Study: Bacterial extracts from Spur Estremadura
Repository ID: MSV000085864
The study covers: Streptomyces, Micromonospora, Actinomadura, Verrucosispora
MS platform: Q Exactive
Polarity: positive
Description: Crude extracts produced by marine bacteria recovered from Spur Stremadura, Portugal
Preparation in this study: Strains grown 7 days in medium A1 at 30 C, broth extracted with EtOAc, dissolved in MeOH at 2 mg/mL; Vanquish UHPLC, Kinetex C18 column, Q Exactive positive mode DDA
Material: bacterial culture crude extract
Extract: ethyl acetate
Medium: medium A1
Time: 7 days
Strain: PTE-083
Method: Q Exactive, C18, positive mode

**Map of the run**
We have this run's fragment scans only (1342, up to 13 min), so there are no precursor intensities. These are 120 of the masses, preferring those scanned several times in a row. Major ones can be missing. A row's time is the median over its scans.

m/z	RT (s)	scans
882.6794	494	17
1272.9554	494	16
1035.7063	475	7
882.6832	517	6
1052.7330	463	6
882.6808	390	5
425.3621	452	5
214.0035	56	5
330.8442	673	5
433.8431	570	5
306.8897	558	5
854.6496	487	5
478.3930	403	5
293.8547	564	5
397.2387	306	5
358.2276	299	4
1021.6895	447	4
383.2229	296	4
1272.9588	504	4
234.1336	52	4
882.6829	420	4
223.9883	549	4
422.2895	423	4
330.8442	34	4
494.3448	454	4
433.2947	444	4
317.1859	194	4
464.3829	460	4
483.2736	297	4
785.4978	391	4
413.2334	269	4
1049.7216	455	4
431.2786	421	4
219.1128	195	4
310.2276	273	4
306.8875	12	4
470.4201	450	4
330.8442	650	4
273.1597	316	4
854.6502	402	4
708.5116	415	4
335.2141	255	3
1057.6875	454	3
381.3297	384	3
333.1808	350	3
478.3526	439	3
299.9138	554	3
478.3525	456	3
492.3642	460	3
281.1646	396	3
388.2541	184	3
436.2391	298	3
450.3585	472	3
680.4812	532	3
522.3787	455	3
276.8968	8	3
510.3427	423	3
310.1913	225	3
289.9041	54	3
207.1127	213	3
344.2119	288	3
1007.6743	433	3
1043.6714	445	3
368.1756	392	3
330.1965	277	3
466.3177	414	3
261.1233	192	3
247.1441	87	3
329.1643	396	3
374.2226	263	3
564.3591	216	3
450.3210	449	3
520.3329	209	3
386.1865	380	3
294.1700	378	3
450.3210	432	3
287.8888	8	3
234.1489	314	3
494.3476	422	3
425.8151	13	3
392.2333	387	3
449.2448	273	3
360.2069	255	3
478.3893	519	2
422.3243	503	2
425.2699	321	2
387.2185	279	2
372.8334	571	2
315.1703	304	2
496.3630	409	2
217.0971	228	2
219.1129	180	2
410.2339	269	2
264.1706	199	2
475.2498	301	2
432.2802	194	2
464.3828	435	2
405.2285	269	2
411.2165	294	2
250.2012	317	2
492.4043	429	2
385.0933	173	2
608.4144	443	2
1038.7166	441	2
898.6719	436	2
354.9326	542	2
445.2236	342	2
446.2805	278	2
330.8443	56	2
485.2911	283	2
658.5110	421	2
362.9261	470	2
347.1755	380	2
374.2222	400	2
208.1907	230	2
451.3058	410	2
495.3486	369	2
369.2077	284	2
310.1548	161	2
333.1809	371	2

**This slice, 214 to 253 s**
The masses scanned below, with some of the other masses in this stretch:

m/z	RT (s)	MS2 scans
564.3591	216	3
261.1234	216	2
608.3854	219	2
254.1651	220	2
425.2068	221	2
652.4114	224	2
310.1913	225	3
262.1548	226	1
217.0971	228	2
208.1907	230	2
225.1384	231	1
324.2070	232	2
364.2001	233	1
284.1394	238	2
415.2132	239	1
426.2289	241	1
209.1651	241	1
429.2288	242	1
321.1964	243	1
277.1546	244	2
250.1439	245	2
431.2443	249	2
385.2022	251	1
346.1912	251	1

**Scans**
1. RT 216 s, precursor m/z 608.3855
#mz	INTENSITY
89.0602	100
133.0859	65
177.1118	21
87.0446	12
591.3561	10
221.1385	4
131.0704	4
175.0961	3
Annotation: [M+NH4]+ of C26H54O14. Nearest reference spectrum HO-PEG13-OH, OCCOCCOCCOCCOCCOCCOCCOCCOCCOCCOCCOCCOCCO; the fit is partial, so an isomer is as likely.

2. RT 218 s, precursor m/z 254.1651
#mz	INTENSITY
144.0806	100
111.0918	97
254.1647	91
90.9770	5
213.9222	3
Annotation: Composition C16H20N3+; not identified further. Class: Indoles and derivatives.

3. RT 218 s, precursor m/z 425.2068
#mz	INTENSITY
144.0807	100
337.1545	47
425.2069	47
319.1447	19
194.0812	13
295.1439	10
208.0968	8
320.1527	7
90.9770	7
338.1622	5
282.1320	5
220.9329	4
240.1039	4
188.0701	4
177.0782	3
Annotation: C24H29N2O5+; most likely C24H28N2O5 as [M+H]+. No structure assigned.

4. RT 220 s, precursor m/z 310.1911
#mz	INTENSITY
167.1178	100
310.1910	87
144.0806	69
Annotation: C19H24N3O+; most likely C19H23N3O as [M+H]+. No structure assigned.

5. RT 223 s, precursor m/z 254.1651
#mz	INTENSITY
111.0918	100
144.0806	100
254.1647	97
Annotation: Composition C16H20N3+; not identified further. Class: Indoles and derivatives.

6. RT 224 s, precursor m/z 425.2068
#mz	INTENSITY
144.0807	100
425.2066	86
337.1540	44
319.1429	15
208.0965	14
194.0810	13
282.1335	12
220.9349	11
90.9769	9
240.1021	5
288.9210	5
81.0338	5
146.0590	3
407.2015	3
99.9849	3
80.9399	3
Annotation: C24H29N2O5+; most likely C24H28N2O5 as [M+H]+. No structure assigned.

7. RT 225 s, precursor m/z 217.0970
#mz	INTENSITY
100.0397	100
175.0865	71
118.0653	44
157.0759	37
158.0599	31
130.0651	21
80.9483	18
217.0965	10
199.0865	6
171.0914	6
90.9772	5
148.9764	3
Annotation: Composition C12H13N2O2+; not identified further.

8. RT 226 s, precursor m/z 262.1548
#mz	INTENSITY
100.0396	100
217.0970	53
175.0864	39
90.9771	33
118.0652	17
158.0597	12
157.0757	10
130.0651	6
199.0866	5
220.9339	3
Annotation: Ion formula probably C14H20N3O2+. This ion alone may not settle the call.

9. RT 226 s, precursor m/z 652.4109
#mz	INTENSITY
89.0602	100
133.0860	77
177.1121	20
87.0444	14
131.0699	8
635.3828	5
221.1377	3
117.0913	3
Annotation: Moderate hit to HO-PEG14-OH, OCCOCCOCCOCCOCCOCCOCCOCCOCCOCCOCCOCCOCCOCCO; C28H58O15 as [M+NH4]+. The formula is firmer than the structure.

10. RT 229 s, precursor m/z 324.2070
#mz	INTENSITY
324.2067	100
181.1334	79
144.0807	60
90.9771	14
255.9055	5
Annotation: C20H26N3O+; most likely C20H25N3O as [M+H]+. No structure assigned. Class: Indoles and derivatives.

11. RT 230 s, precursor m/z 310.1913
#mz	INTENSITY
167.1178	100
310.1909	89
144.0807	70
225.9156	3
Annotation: C19H24N3O+; most likely C19H23N3O as [M+H]+. No structure assigned.

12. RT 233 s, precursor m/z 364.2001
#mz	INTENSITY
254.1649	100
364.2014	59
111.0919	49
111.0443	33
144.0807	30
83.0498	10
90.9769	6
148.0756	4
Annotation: By mass alone: 144.0807 C10H10N+, 111.0919 C6H11N2+, 111.0443 C6H7O2+, 83.0498 C5H7O+. No confident formula. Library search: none.

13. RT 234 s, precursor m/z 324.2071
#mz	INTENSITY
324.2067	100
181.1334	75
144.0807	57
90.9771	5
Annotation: C20H26N3O+; most likely C20H25N3O as [M+H]+. No structure assigned. Class: Indoles and derivatives.

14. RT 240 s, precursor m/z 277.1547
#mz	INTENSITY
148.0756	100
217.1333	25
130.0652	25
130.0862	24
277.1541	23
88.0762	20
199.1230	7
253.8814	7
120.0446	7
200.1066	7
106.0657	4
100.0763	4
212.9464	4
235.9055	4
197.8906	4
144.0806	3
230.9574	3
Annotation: C15H21N2O3+; most likely C15H20N2O3 as [M+H]+. No structure assigned. Class: Organooxygen compounds.

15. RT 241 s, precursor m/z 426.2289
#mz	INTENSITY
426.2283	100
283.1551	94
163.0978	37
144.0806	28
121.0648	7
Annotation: Ion formula probably C26H28N5O+.
Possible structures for C26H27N5O [M+H]+ (probability):
  0.14 C=C(C=c1c(NC(C)c2cccc(C#N)c2C)nnc(C)c1=CC)c1ccc(=O)n(C)c1
  0.86 none of these

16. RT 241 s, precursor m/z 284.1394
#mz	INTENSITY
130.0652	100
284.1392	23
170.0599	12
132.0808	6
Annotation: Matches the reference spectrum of cyclo(L-Trp-L-Pro). Formula C16H17N3O2, ion [M+H]+, structure O=C1NC(Cc2c[nH]c3ccccc23)C(=O)N2CCCC12. A positional isomer or stereoisomer could give the same spectrum. Compound class: Organic acids and derivatives / Carboxylic acids and derivatives.

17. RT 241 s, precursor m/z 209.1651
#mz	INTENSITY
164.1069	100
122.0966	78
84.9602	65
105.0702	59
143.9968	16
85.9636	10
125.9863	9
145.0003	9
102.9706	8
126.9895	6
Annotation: Composition C12H21N2O+; not identified further.
Possible structures for C12H17NO [M+NH4]+ (probability):
  0.17 C4 0 N-Acyl 2-phenylethylamine, CCCC(=O)NCCc1ccccc1
  0.03 N-Phenethylisobutyramide, CC(C)C(=O)NCCc1ccccc1
  0.80 none of these

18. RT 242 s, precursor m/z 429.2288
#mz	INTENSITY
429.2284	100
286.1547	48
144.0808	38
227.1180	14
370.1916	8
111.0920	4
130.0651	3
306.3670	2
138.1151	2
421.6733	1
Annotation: C26H29N4O2+; most likely C26H28N4O2 as [M+H]+. No structure assigned.

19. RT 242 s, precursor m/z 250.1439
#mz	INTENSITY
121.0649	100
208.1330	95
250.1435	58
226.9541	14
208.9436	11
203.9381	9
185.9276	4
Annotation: Composition C14H20NO3+; not identified further.

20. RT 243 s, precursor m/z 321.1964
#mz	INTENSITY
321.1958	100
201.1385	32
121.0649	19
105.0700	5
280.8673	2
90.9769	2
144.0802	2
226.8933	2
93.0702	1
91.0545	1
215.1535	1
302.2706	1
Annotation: Composition C21H25N2O+; not identified further.

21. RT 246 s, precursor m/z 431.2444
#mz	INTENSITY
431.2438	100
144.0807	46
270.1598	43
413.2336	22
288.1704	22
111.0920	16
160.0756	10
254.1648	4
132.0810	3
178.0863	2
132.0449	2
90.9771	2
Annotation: Neutral losses: H2O to 413.2336. C26H31N4O2+; most likely C26H30N4O2 as [M+H]+. No structure assigned.

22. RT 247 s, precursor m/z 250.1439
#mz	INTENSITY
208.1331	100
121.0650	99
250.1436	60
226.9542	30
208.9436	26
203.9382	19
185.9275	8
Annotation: Composition C14H20NO3+; not identified further.

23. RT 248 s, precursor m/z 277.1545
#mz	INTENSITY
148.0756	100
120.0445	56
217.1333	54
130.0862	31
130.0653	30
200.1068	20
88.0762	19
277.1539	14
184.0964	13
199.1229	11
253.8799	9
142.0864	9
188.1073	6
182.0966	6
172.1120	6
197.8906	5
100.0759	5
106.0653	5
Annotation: C15H21N2O3+; most likely C15H20N2O3 as [M+H]+. No structure assigned. Class: Organooxygen compounds.

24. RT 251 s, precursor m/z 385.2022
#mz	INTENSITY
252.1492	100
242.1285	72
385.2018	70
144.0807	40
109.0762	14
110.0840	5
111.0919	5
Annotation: C24H25N4O+; most likely C24H24N4O as [M+H]+. No structure assigned.
Possible structures (probability):
  0.13 N,N'-bis[2-(1H-indol-3-yl)ethyl]butanediamide, O=C(CCC(=O)NCCc1c[nH]c2ccccc12)NCCc1c[nH]c2ccccc12 as [M+H-H2O]+
  0.03 CCN(C(=O)c1ccnc(NCCc2c[nH]c3ccccc23)c1)c1ccccc1 as [M+H]+
  0.84 none of these

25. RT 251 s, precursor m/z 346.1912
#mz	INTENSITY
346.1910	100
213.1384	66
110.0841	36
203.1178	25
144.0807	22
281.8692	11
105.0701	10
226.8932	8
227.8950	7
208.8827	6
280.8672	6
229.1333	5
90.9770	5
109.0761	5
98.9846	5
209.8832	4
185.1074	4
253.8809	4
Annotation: C22H24N3O+; most likely C22H23N3O as [M+H]+. No structure assigned.

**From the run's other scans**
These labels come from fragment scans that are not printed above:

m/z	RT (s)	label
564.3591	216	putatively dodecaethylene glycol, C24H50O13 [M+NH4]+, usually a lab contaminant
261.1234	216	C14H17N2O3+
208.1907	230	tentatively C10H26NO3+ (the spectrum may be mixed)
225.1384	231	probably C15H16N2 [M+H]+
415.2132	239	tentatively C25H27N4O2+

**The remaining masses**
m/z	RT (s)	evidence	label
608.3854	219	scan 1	tentatively HO-PEG13-OH or an isomer, C26H54O14 [M+NH4]+, usually a lab contaminant
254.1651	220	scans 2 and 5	C16H20N3+
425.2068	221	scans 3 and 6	probably C24H28N2O5 [M+H]+
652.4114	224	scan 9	tentatively HO-PEG14-OH or an isomer, C28H58O15 [M+NH4]+, usually a lab contaminant
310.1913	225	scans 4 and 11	probably C19H23N3O [M+H]+
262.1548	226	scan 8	tentatively C14H20N3O2+
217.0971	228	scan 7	C12H13N2O2+
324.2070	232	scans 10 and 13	probably C20H25N3O [M+H]+
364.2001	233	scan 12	unassigned
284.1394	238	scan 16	putatively cyclo(L-Trp-L-Pro), C16H17N3O2 [M+H]+
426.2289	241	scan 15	tentatively C26H28N5O+
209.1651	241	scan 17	C12H21N2O+
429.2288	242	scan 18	probably C26H28N4O2 [M+H]+
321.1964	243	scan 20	C21H25N2O+
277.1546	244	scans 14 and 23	probably C15H20N2O3 [M+H]+
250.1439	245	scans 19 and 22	C14H20NO3+
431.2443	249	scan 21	probably C26H30N4O2 [M+H]+
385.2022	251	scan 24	probably C24H24N4O [M+H]+
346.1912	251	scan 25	probably C22H23N3O [M+H]+